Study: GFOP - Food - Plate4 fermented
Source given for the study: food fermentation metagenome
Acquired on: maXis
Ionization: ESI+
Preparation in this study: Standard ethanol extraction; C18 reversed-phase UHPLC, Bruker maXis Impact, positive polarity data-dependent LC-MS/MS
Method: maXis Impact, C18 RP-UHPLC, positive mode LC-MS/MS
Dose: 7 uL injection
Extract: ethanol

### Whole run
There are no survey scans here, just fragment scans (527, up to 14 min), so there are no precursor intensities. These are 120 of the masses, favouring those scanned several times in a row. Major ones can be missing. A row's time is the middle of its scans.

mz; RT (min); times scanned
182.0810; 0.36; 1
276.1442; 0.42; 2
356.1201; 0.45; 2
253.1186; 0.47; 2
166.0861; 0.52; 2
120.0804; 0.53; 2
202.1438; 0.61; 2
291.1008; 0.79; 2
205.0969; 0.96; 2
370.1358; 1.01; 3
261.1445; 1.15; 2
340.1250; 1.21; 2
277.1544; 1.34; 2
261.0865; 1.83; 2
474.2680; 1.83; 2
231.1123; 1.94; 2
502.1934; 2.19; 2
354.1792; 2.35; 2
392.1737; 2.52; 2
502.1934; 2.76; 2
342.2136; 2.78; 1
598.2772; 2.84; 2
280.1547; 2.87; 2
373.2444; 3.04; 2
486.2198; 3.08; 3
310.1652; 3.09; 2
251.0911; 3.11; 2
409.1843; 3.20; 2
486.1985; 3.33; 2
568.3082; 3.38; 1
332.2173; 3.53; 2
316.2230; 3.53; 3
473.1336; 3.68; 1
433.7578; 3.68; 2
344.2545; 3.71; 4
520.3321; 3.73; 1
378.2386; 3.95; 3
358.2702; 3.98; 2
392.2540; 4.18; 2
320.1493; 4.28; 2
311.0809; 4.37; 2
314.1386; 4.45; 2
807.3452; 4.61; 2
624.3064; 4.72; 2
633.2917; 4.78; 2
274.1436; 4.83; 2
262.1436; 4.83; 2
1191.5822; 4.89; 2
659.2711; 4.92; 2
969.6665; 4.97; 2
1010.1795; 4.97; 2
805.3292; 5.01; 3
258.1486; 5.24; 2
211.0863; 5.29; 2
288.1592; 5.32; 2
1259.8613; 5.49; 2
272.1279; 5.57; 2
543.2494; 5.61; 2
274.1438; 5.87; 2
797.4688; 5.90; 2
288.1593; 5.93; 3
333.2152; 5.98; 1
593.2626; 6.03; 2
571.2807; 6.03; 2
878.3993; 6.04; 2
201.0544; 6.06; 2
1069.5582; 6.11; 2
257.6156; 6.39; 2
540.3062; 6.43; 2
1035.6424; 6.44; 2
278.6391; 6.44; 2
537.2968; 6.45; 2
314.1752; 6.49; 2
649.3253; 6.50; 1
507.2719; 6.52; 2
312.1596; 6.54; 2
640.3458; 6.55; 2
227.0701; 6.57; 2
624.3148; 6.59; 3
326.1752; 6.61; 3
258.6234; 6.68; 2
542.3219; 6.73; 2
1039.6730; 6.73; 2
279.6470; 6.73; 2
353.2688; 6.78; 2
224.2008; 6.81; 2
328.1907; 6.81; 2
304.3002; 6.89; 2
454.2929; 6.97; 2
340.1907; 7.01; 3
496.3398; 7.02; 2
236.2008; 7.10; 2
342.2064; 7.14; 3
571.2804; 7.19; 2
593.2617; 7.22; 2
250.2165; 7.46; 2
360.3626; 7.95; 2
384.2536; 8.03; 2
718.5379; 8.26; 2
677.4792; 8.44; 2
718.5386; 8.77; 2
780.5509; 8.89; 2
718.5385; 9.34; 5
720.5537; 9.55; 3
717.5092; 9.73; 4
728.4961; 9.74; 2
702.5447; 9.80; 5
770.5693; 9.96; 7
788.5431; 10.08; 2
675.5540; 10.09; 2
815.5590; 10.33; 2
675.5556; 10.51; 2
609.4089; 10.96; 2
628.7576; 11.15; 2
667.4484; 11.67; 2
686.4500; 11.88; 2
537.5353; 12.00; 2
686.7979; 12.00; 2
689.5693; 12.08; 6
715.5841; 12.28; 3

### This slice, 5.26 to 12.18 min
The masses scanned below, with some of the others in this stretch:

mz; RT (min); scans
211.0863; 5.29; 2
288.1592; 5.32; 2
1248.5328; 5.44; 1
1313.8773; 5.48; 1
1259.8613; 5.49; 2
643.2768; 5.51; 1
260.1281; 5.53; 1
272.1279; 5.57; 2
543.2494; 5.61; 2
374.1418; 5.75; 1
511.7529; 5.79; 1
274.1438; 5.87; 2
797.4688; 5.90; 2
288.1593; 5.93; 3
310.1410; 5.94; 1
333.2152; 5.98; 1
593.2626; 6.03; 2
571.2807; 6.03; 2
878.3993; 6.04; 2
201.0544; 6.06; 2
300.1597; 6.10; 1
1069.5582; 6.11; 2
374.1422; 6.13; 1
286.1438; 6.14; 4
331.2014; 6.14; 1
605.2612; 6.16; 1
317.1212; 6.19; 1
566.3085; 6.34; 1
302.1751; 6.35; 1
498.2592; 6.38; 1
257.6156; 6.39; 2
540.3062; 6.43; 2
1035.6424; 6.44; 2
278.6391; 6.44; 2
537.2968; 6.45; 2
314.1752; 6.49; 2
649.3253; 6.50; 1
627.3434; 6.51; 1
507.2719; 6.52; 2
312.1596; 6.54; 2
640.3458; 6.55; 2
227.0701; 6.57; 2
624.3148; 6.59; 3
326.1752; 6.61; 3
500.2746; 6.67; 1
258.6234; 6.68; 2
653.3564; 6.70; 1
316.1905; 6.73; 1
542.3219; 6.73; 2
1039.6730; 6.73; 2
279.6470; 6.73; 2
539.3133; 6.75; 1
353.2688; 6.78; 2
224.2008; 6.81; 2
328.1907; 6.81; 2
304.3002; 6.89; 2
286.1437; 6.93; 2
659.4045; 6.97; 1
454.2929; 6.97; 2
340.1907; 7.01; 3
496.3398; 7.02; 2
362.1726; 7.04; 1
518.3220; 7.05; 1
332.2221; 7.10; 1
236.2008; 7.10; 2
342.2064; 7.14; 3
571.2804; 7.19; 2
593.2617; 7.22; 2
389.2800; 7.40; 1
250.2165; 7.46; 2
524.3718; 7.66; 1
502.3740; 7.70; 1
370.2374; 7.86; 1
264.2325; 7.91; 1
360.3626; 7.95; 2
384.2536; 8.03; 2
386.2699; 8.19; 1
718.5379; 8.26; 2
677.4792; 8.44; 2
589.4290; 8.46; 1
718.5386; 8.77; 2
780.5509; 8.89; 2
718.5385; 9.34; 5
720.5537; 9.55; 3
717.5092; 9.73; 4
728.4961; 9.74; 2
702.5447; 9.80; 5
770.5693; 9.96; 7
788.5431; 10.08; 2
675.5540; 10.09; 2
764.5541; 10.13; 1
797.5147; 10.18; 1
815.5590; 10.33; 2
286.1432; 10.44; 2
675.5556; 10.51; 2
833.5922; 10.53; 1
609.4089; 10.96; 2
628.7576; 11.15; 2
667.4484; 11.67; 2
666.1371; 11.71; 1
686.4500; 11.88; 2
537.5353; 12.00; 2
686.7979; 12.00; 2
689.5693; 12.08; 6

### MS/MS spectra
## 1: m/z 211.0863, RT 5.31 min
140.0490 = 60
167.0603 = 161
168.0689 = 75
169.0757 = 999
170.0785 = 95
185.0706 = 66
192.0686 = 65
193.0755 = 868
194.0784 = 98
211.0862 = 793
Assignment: Level 2: 1-acetyl beta carboline | C13H10N2O | [M+H]+ | CC(=O)c1nccc2c1[nH]c1ccccc12 A positional isomer or stereoisomer could give the same spectrum. (Alkaloids and derivatives / Harmala alkaloids).
Peak assignments:
m/z 167.0603 C11H7N2+ (C2H4O lost)
m/z 169.0757 C11H9N2+ (C2H2O lost)
m/z 185.0706 C11H9N2O+ (C2H2 lost)
m/z 193.0755 C13H9N2+ (H2O lost)
m/z 211.0862 C13H11N2O+ precursor

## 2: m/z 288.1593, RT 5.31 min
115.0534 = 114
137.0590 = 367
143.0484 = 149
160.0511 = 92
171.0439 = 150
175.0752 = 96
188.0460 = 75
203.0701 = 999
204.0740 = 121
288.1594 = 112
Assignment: Composition C17H22NO3+; not identified further. Likely class: Phenols.
Peak assignments:
m/z 115.0534 C9H7+
m/z 137.0590 C8H9O2+
m/z 143.0484 C10H7O+
m/z 171.0439 C11H7O2+
m/z 175.0752 C11H11O2+
m/z 203.0701 C12H11O3+ (C5H11N lost)
m/z 288.1594 C17H22NO3+ precursor

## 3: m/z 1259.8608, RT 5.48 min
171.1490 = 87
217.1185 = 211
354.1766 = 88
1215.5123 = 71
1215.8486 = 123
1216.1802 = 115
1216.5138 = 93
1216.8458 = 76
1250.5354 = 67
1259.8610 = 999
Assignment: Small ions: 171.1490 C9H19N2O+.

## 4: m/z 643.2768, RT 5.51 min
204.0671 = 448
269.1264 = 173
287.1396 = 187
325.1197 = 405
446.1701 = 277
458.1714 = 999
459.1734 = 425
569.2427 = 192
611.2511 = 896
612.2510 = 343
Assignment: [M+H]+ of C35H38N4O8; best candidate, uncertain: Ep-PxB-6, C=CC1=C(C)C(=Cc2[nH]c(C3c4[nH]c(Cc5[nH]c(C=O)c(C)c5CCO)c(C)c4C(=O)C3C(=O)OC)c(CCC(=O)O)c2C)NC1=O. Likely class: Tetrapyrroles and derivatives.
Peak assignments:
m/z 204.0671 C14H8N2+•
m/z 269.1264 C16H17N2O2+
m/z 287.1396 C19H17N3+•
m/z 325.1197 C21H15N3O+•
m/z 446.1701 C25H24N3O5+
Chance of each structure for C35H38N4O8 [M+H]+:
Ep-PxB-6, C=CC1=C(C)C(=Cc2[nH]c(C3c4[nH]c(Cc5[nH]c(C=O)c(C)c5CCO)c(C)c4C(=O)C3C(=O)OC)c(CCC(=O)O)c2C)NC1=O 0.66
something else 0.34

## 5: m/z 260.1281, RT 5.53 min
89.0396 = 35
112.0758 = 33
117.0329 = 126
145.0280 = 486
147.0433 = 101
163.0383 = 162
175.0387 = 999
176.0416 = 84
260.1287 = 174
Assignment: Neutral formula C15H17NO3 ([M+H]+); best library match Ilepcimide, SMILES O=C(C=Cc1ccc2c(c1)OCO2)N1CCCCC1. Class: Phenylpropanoids and polyketides / Cinnamic acids and derivatives.
Peak assignments:
m/z 112.0758 C6H10NO+ (*C(=O)N1CCCCC1)
m/z 117.0329 C8H5O+
m/z 145.0280 C9H5O2+
m/z 147.0433 C9H7O2+ coumaroyl acylium
m/z 163.0383 C9H7O3+ caffeoyl acylium
m/z 175.0387 C10H7O3+ (*C(=O)C=Cc1ccc2c(c1)OCO2)
m/z 260.1287 C15H18NO3+ precursor

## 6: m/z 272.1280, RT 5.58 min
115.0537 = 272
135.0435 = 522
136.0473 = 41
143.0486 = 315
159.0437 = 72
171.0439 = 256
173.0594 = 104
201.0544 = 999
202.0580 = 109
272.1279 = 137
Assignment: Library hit: Piperyline; C16H17NO3; [M+H]+; c12cc(C=CC=CC(=O)N3CCCC3)ccc1OCO2. Belongs to Organoheterocyclic compounds > Benzodioxoles.
Peak assignments:
m/z 115.0537 C9H7+
m/z 135.0435 C8H7O2+
m/z 143.0486 C10H7O+
m/z 159.0437 C10H7O2+
m/z 171.0439 C11H7O2+
m/z 173.0594 C11H9O2+ (*C=CC=Cc1ccc2c(c1)OCO2)
m/z 201.0544 C12H9O3+ (*C(=O)C=CC=Cc1ccc2c(c1)OCO2)
m/z 272.1279 C16H18NO3+ precursor

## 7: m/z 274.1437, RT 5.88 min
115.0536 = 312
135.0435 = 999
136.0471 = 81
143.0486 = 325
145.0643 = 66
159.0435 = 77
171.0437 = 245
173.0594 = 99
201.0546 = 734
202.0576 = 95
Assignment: Piperlonguminine, C16H19NO3, [M+H]+, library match (level 2). SMILES CC(C)CNC(=O)C=CC=Cc1ccc2c(c1)OCO2. (Organoheterocyclic compounds > Benzodioxoles).
Peak assignments:
m/z 115.0536 C9H7+
m/z 135.0435 C8H7O2+
m/z 143.0486 C10H7O+
m/z 145.0643 C10H9O+
m/z 159.0435 C10H7O2+
m/z 171.0437 C11H7O2+
m/z 173.0594 C11H9O2+ (*C=CC=Cc1ccc2c(c1)OCO2)
m/z 201.0546 C12H9O3+ (*C(=O)C=CC=Cc1ccc2c(c1)OCO2)

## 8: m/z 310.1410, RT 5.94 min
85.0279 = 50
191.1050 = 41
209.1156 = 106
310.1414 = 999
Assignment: [M+Na]+ of C17H21NO3, probably Piperanine, O=C(C=CCCc1ccc2c(c1)OCO2)N1CCCCC1. Likely class: Benzodioxoles. This ion alone may not settle the call.
Peak assignments:
m/z 85.0279 C4H5O2+
m/z 191.1050 C12H15O2+
m/z 209.1156 C12H17O3+
m/z 310.1414 C17H21NNaO3+ precursor

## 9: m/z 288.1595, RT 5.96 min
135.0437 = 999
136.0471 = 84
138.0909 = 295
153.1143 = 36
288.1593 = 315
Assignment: Comes out with scan 8, and the two masses fit one molecule, C17H21NO3, as [M+Na]+ there and [M+H]+ here. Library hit: Piperanine; C17H21NO3; [M+H]+; O=C(C=CCCc1ccc2c(c1)OCO2)N1CCCCC1. (Organoheterocyclic compounds / Benzodioxoles).
Peak assignments:
m/z 135.0437 C8H7O2+ methylenedioxybenzyl or methoxybenzoyl
m/z 138.0909 C8H12NO+ (*C=CC(=O)N1CCCCC1)
m/z 288.1593 C17H22NO3+ precursor

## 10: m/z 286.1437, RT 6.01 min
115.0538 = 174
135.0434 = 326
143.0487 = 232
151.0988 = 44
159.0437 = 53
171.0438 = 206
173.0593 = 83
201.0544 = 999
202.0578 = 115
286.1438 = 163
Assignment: Putatively Piperine (C17H19NO3, [M+H]+): O=C(C=CC=Cc1ccc2c(c1)OCO2)N1CCCCC1. Belongs to Alkaloids and derivatives.
Peak assignments:
m/z 115.0538 C9H7+
m/z 135.0434 C8H7O2+
m/z 143.0487 C10H7O+
m/z 159.0437 C10H7O2+
m/z 171.0438 C11H7O2+
m/z 173.0593 C11H9O2+ (*C=CC=Cc1ccc2c(c1)OCO2)
m/z 201.0544 C12H9O3+ (*C(=O)C=CC=Cc1ccc2c(c1)OCO2)
m/z 286.1438 C17H20NO3+ precursor

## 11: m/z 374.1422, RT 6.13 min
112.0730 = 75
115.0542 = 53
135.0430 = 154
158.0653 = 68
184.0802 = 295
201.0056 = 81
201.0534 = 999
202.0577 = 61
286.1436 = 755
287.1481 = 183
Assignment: Small ions: 115.0542 C9H7+.

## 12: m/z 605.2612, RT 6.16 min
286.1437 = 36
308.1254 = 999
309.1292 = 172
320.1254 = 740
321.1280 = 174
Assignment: C35H38N2NaO6+; most likely C35H38N2O6 as [M+Na]+. No structure assigned. This ion alone may not settle the call.
Peak assignments:
m/z 308.1254 C17H19NNaO3+
m/z 320.1254 C18H19NNaO3+

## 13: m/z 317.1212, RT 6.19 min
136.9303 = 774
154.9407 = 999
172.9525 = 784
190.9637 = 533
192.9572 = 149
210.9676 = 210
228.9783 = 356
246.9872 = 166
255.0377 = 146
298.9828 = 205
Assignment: No annotation.

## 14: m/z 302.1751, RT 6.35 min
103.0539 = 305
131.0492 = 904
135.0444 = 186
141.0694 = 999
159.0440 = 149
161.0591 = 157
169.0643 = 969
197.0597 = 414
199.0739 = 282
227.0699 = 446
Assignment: Ion formula probably C18H24NO3+.
Peak assignments:
m/z 103.0539 C8H7+
m/z 131.0492 C9H7O+
m/z 135.0444 C8H7O2+
m/z 141.0694 C11H9+
m/z 159.0440 C10H7O2+
m/z 161.0591 C10H9O2+
m/z 169.0643 C12H9O+
m/z 199.0739 C13H11O2+

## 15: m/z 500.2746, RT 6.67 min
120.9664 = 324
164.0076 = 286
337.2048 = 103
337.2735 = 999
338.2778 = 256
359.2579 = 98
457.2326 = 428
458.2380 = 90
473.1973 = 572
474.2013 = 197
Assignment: Likely the lipid LPE 18:2 (C23H44NO7P, [M+Na]+).
Peak assignments:
m/z 164.0076 C2H8NNaO4P+
m/z 337.2735 C21H37O3+
m/z 457.2326 C21H39NaO7P+ (C2H5N lost)

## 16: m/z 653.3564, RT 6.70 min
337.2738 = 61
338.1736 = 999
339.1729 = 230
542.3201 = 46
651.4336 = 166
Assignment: [2M+Na]+ of C19H25NO3, probably piperettine, O=C(CCCCC=Cc1ccc2c(c1)OCO2)N1CCCCC1. Likely class: Benzodioxoles. This ion alone may not settle the call.
Peak assignments:
m/z 337.2738 C21H37O3+
m/z 338.1736 C21H24NO3+
m/z 339.1729 C25H23O+
m/z 542.3201 C33H45NNaO4+

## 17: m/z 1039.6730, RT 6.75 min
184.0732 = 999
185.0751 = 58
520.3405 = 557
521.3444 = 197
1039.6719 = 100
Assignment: Ion formula probably C52H101N2O14P2+. Likely class: Glycerophospholipids.
Peak assignments:
m/z 184.0732 C5H15NO4P+
m/z 1039.6719 C52H101N2O14P2+ precursor

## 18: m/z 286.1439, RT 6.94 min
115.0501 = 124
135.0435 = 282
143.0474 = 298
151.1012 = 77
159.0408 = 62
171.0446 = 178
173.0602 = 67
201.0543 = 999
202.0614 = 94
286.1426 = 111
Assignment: Ion formula probably C17H20NO3+. The call may need more than this one scan.
Peak assignments:
m/z 135.0435 C8H7O2+
m/z 201.0543 C12H9O3+ (C5H11N lost)
m/z 286.1426 C17H20NO3+ precursor

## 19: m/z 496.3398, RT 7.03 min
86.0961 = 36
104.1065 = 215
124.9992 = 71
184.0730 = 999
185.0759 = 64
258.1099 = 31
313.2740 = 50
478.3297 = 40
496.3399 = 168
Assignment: lysophosphatidylcholine; LPC 16:0; C24H50NO7P; [M+H]+.
Peak assignments:
m/z 104.1065 C5H14NO+
m/z 124.9992 C2H6O4P+
m/z 184.0730 C5H15NO4P+
m/z 313.2740 C19H37O3+
m/z 496.3399 C24H51NO7P+ precursor

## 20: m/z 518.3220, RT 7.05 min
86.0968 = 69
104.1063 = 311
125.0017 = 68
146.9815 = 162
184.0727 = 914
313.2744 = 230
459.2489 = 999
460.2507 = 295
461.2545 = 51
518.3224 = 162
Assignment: Comes out with scan 19, and the two masses fit one molecule, C24H50NO7P, as [M+H]+ there and [M+Na]+ here. The ion is then C24H50NNaO7P+.
Peak assignments:
m/z 86.0968 C5H12N+
m/z 104.1063 C5H14NO+
m/z 146.9815 C2H5NaO4P+
m/z 313.2744 C22H35N+•
m/z 518.3224 C24H50NNaO7P+ precursor

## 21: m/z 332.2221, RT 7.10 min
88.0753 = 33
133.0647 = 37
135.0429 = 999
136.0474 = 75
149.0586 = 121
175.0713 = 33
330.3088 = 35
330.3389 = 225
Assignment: Ion formula probably C20H30NO3+. Likely class: Benzodioxoles.
Peak assignments:
m/z 135.0429 C8H7O2+
m/z 149.0586 C9H9O2+

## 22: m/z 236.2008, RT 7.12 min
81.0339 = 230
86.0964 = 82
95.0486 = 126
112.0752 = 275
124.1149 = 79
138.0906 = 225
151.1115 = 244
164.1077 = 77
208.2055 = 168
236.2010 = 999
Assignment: Likely the lipid FA 10:2 amide of piperidine (C15H25NO, [M+H]+).
Peak assignments:
m/z 81.0339 C5H5O+
m/z 86.0964 C5H12N+
m/z 95.0486 C6H7O+
m/z 112.0752 C6H10NO+
m/z 138.0906 C8H12NO+ (C7H14 lost)
m/z 151.1115 C10H15O+ (C5H11N lost)
m/z 208.2055 C14H26N+ (CO lost)
m/z 236.2010 C15H26NO+ precursor

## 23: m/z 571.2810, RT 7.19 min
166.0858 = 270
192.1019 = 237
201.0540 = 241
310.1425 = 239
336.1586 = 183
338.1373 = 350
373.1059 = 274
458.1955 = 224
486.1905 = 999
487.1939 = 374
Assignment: [M+H]+ of C34H38N2O6; a weak lead is O=C(C1C=CC(c2ccc3c(c2)OCO3)C(C=Cc2ccc3c(c2)OCO3)C1C(=O)N1CCCCC1)N1CCCCC1 or something close to it. Likely class: Benzodioxoles.
Peak assignments:
m/z 166.0858 C9H12NO2+
m/z 192.1019 C11H14NO2+
m/z 201.0540 C12H9O3+
m/z 310.1425 C19H20NO3+
m/z 336.1586 C21H22NO3+
m/z 338.1373 C20H20NO4+
m/z 373.1059 C23H17O5+
m/z 458.1955 C28H28NO5+
m/z 486.1905 C29H28NO6+ (C5H11N lost)
Chance of each structure for C34H38N2O6 [M+H]+:
O=C(C1C=CC(c2ccc3c(c2)OCO3)C(C=Cc2ccc3c(c2)OCO3)C1C(=O)N1CCCCC1)N1CCCCC1 0.29
O=C(C1C=CC(c2ccc3c(c2)OCO3)C(C(=O)N2CCCCC2)C1C=Cc1ccc2c(c1)OCO2)N1CCCCC1 0.13
Pipercyclobutanamide A(rel), O=C(C=CC1C(C=Cc2ccc3c(c2)OCO3)C(C(=O)N2CCCCC2)C1c1ccc2c(c1)OCO2)N1CCCCC1 0.05
O=C(C=CC1C(c2ccc3c(c2)OCO3)C=CC(C(=O)N2CCCCC2)C1c1ccc2c(c1)OCO2)N1CCCCC1 0.05
O=C(C1C(C=Cc2ccc3c(c2)OCO3)C(C=Cc2ccc3c(c2)OCO3)C1C(=O)N1CCCCC1)N1CCCCC1 0.03
something else 0.45

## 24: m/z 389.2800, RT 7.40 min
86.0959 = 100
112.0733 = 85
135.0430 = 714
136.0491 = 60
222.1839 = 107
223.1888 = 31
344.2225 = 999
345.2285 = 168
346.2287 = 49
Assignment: C23H37N2O3+; most likely C23H33NO3 as [M+NH4]+. No structure assigned.

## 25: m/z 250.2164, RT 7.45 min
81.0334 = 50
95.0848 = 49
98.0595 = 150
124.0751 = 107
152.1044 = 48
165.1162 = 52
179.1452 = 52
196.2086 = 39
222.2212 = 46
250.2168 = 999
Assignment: Tentatively the lipid FA 12:2 amide of pyrrolidine (C16H27NO, [M+H]+).
Peak assignments:
m/z 81.0334 C5H5O+
m/z 95.0848 C7H11+
m/z 98.0595 C5H8NO+
m/z 124.0751 C7H10NO+
m/z 222.2212 C15H28N+ (CO lost)
m/z 250.2168 C16H28NO+ precursor

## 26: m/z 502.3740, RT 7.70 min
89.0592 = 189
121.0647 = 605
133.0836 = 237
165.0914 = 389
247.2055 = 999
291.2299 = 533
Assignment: [M+NH4]+ of C27H48O7; a weak lead is CCCCCCCCCc1ccc(OCCOCCOCCOCCOCCOCCO)cc1 or something close to it. Likely class: Benzene and substituted derivatives.
Peak assignments:
m/z 121.0647 C8H9O+
m/z 165.0914 C10H13O2+
m/z 247.2055 C17H27O+
Chance of each structure for C27H48O7 [M+NH4]+:
CCCCCCCCCc1ccc(OCCOCCOCCOCCOCCOCCO)cc1 0.37
CCCCCCC(C)(C)c1ccc(OCCOCCOCCOCCOCCOCCO)cc1 0.29
CCC(C)CCC(CC)c1ccc(OCCOCCOCCOCCOCCOCCO)cc1 0.04
something else 0.30

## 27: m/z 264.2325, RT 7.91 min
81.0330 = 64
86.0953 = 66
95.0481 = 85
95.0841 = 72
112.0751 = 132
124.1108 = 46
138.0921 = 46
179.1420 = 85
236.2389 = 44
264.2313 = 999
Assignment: Tentatively the lipid FA 12:2 amide of piperidine (C17H29NO, [M+H]+). A better scan would help confirm this.
Peak assignments:
m/z 81.0330 C5H5O+
m/z 86.0953 C5H12N+
m/z 95.0481 C6H7O+
m/z 112.0751 C6H10NO+
m/z 124.1108 C8H14N+
m/z 179.1420 C12H19O+ (C5H11N lost)
m/z 264.2313 C17H30NO+ precursor

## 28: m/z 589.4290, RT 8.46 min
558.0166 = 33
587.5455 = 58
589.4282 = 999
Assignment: Composition C30H62NaO9+; not identified further. This ion alone may not settle the call.

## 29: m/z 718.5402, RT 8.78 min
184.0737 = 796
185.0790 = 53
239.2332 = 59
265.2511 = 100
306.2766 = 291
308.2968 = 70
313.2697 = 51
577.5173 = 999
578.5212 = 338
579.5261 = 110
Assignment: Ion formula probably C39H77NO8P+. A better scan would help confirm this.

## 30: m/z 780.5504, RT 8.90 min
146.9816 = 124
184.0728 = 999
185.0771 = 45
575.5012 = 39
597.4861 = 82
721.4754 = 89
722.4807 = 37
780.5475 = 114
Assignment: Ion formula probably C42H80NNaO8P+. Likely class: Glycerophospholipids.
Peak assignments:
m/z 146.9816 C2H5NaO4P+
m/z 597.4861 C39H65O4+
m/z 721.4754 C39H71NaO8P+ (C3H9N lost)
m/z 780.5475 C42H80NNaO8P+ precursor

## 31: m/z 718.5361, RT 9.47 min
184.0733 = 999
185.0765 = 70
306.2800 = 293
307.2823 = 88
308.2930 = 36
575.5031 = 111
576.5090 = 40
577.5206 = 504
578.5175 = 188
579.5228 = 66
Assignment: Composition C39H77NO8P+; not identified further. Likely class: Glycerophospholipids. A better scan would help confirm this.
Peak assignments:
m/z 184.0733 C5H15NO4P+
m/z 575.5031 C37H67O4+

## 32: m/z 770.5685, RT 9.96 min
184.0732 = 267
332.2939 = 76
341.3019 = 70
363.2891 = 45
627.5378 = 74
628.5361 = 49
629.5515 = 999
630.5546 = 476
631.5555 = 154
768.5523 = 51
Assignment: Composition C43H81NO8P+; not identified further.

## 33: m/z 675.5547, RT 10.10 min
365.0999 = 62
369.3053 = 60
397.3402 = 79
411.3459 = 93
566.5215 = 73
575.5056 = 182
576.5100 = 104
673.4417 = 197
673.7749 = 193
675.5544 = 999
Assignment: Ion formula probably C40H76NaO6+. A better scan would help confirm this.

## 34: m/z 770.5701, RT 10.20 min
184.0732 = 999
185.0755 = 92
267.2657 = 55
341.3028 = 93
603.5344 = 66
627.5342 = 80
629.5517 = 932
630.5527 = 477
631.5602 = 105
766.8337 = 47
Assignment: Composition C43H81NO8P+; not identified further.

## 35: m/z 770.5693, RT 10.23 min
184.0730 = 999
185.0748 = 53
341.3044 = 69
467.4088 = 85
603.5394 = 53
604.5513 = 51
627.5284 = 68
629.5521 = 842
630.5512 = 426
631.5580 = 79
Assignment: Composition C43H81NO8P+; not identified further.

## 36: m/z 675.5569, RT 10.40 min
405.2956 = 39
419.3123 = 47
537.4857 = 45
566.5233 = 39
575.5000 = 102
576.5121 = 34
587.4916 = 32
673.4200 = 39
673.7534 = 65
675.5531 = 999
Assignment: Ion formula probably C42H75O6+.

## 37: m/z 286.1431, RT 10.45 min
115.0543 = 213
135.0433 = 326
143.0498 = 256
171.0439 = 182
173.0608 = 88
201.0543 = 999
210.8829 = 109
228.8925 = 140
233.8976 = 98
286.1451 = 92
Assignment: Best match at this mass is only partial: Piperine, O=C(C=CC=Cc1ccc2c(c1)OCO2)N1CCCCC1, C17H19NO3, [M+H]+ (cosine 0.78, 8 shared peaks). Tentative formulas, best first: C17H20NO3+ 0.49. Small ions: 115.0543 C9H7+.

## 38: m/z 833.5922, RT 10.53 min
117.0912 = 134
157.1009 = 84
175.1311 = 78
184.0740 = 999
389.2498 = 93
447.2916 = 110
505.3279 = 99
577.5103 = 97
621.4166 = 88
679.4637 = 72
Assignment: Small ions: 157.1009 C12H13+, 117.0912 C6H13O2+.

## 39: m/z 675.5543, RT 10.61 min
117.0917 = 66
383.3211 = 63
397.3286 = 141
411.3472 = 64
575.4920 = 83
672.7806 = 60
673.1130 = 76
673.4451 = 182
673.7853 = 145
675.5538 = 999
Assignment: Ion formula probably C40H76NaO6+.

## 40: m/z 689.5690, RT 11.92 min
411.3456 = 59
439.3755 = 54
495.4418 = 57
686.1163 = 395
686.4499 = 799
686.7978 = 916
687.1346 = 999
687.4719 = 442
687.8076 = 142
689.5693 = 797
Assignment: Ion formula probably C41H78NaO6+. Much of the strong signal is not assigned to this ion.

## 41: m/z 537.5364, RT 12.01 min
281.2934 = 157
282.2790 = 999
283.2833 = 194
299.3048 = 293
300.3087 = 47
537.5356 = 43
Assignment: [M+H]+ of C34H68N2O2; a weak lead is N-[2-(hexadecanoylamino)ethyl]hexadecanamide, CCCCCCCCCCCCCCCC(=O)NCCNC(=O)CCCCCCCCCCCCCCC or something close to it. Likely class: Fatty Acyls.
Peak assignments:
m/z 281.2934 C18H37N2+
m/z 282.2790 C18H36NO+
m/z 299.3048 C18H39N2O+
m/z 537.5356 C34H69N2O2+ precursor

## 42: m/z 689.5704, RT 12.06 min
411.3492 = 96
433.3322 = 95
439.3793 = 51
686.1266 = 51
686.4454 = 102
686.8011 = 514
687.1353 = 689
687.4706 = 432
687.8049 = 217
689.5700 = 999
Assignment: Ion formula probably C41H78NaO6+. Much of the strong signal is not assigned to this ion.

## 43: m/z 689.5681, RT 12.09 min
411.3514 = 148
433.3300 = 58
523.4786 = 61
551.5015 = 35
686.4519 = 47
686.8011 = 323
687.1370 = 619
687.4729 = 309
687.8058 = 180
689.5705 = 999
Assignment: Ion formula probably C41H78NaO6+. Much of the strong signal is not assigned to this ion.

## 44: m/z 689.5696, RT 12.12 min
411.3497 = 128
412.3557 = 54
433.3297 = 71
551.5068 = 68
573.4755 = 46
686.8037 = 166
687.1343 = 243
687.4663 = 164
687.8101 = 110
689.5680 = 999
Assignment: Ion formula probably C41H78NaO6+.

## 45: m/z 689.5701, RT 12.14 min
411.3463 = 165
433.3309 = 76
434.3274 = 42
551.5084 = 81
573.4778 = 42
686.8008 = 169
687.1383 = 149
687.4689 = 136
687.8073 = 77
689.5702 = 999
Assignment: Ion formula probably C41H78NaO6+.

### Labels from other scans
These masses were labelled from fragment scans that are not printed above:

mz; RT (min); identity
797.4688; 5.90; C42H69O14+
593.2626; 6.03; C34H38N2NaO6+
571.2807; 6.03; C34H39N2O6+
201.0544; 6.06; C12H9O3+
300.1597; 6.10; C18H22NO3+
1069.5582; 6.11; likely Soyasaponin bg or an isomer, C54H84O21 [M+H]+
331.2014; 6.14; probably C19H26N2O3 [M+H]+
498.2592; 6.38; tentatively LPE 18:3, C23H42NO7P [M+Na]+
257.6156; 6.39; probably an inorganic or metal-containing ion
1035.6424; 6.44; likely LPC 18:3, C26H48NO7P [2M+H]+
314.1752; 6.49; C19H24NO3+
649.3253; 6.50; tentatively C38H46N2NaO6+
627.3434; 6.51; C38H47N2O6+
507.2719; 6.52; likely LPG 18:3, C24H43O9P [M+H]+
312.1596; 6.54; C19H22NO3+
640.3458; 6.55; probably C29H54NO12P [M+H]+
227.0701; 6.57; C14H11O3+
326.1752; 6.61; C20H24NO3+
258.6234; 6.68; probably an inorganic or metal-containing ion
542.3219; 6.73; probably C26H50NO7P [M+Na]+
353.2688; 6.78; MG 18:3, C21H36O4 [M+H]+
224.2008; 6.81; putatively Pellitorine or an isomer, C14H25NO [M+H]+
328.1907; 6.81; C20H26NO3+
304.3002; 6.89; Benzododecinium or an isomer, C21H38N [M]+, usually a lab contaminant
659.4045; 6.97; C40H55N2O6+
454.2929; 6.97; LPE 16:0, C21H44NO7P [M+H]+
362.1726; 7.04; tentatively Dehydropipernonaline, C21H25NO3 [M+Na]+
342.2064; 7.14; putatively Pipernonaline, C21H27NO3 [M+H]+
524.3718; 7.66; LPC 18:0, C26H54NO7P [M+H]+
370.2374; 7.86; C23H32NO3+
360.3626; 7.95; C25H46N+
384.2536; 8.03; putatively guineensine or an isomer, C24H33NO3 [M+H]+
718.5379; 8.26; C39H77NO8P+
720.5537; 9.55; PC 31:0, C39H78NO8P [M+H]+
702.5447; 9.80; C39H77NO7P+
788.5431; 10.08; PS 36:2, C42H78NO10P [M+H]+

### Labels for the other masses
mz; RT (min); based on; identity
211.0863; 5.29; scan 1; putatively 1-acetyl beta carboline, C13H10N2O [M+H]+
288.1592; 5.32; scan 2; C17H22NO3+
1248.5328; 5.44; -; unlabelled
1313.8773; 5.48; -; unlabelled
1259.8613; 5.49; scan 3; unlabelled
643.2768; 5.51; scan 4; tentatively Ep-PxB-6, C35H38N4O8 [M+H]+
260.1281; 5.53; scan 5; putatively Ilepcimide, C15H17NO3 [M+H]+
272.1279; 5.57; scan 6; putatively Piperyline, C16H17NO3 [M+H]+
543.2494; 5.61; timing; probably [2M+H]+ of the molecule that gives 272.1279 (putatively Piperyline)
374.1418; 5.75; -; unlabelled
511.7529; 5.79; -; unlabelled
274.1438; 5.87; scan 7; putatively Piperlonguminine, C16H19NO3 [M+H]+
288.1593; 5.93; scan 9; putatively Piperanine, C17H21NO3 [M+H]+
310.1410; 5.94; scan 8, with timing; probably [M+Na]+ of the molecule that gives 288.1593 (putatively Piperanine)
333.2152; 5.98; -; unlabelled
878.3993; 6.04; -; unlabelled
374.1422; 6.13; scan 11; unlabelled
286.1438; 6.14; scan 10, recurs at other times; putatively Piperine, C17H19NO3 [M+H]+ (perhaps background, or a peak's tail)
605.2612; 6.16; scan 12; probably C35H38N2O6 [M+Na]+
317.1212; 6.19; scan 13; unlabelled
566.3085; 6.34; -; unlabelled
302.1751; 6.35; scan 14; tentatively C18H24NO3+
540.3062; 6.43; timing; probably [M+Na]+ of the molecule that gives 1035.6424 (likely LPC 18:3)
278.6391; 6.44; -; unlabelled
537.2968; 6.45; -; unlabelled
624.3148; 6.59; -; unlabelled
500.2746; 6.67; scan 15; likely LPE 18:2, C23H44NO7P [M+Na]+
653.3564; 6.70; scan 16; likely piperettine, C19H25NO3 [2M+Na]+
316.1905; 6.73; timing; probably [M+H]+ of the molecule that gives 653.3564 (likely piperettine)
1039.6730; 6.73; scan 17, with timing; probably [2M+H]+ of the molecule that gives 542.3219 (C26H50NO7P)
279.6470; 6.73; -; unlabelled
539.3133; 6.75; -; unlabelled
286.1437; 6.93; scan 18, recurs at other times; tentatively C17H20NO3+ (perhaps background, or a peak's tail)
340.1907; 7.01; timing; probably [M+H]+ of the molecule that gives 362.1726 (tentatively Dehydropipernonaline)
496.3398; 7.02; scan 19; LPC 16:0, C24H50NO7P [M+H]+
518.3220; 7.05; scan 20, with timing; probably [M+Na]+ of the molecule that gives 496.3398 (LPC 16:0)
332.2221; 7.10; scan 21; tentatively C20H30NO3+
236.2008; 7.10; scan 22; likely FA 10:2 amide of piperidine, C15H25NO [M+H]+
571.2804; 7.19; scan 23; tentatively O=C(C1C=CC(c2ccc3c(c2)OCO3)C(C=Cc2ccc3c(c2)OCO3)C1C(=O)N1CCCCC1)N1CCCCC1 or an isomer, C34H38N2O6 [M+H]+
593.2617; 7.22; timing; probably [M+Na]+ of the molecule that gives 571.2804 (C34H38N2O6)
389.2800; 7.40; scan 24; probably C23H33NO3 [M+NH4]+
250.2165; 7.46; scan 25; tentatively FA 12:2 amide of pyrrolidine, C16H27NO [M+H]+
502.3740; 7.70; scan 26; tentatively CCCCCCCCCc1ccc(OCCOCCOCCOCCOCCOCCO)cc1 or an isomer, C27H48O7 [M+NH4]+, usually a lab contaminant
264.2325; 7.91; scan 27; tentatively FA 12:2 amide of piperidine, C17H29NO [M+H]+
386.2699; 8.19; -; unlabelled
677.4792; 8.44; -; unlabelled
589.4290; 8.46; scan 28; probably C30H62NaO9+
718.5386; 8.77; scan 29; tentatively C39H77NO8P+
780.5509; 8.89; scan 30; tentatively C42H80NNaO8P+
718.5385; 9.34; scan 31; probably C39H77NO8P+
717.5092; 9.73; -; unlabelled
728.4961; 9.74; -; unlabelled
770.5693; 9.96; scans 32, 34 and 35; probably C43H81NO8P+
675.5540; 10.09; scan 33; tentatively C40H76NaO6+
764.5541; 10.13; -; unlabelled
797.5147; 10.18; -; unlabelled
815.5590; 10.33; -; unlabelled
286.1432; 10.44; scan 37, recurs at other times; unlabelled (perhaps background, or a peak's tail)
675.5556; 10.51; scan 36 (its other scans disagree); tentatively C42H75O6+
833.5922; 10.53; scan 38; unlabelled
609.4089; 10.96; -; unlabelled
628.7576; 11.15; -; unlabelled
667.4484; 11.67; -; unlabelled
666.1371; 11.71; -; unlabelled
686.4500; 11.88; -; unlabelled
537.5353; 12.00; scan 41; tentatively N-[2-(hexadecanoylamino)ethyl]hexadecanamide or an isomer, C34H68N2O2 [M+H]+, usually a lab contaminant
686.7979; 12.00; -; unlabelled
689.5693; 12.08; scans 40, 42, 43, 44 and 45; tentatively C41H78NaO6+ (the spectrum may be mixed)

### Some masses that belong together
- At 5.57 min, 2 masses probably come from one molecule, putatively Piperyline (C16H17NO3): 272.1279 [M+H]+ and 543.2494 [2M+H]+.
- At 5.93 min, 2 masses probably come from one molecule, putatively Piperanine (C17H21NO3): 288.1593 [M+H]+ and 310.1410 [M+Na]+.
- At 6.44 min, 2 masses probably come from one molecule, likely LPC 18:3 (C26H48NO7P): 1035.6424 [2M+H]+ and 540.3062 [M+Na]+.
- At 6.70 min, 2 masses probably come from one molecule, likely piperettine (C19H25NO3): 653.3564 [2M+Na]+ and 316.1905 [M+H]+.
- At 6.73 min, 2 masses probably come from one molecule, C26H50NO7P: 542.3219 [M+Na]+ and 1039.6730 [2M+H]+.
- At 7.02 min, 2 masses probably come from one molecule, LPC 16:0 (C24H50NO7P): 496.3398 [M+H]+ and 518.3220 [M+Na]+.
- At 7.04 min, 2 masses probably come from one molecule, tentatively Dehydropipernonaline (C21H25NO3): 362.1726 [M+Na]+ and 340.1907 [M+H]+.
- At 7.19 min, 2 masses probably come from one molecule, tentatively O=C(C1C=CC(c2ccc3c(c2)OCO3)C(C=Cc2ccc3c(c2)OCO3)C1C(=O)N1CCCCC1)N1CCCCC1 or an isomer (C34H38N2O6): 571.2804 [M+H]+ and 593.2617 [M+Na]+.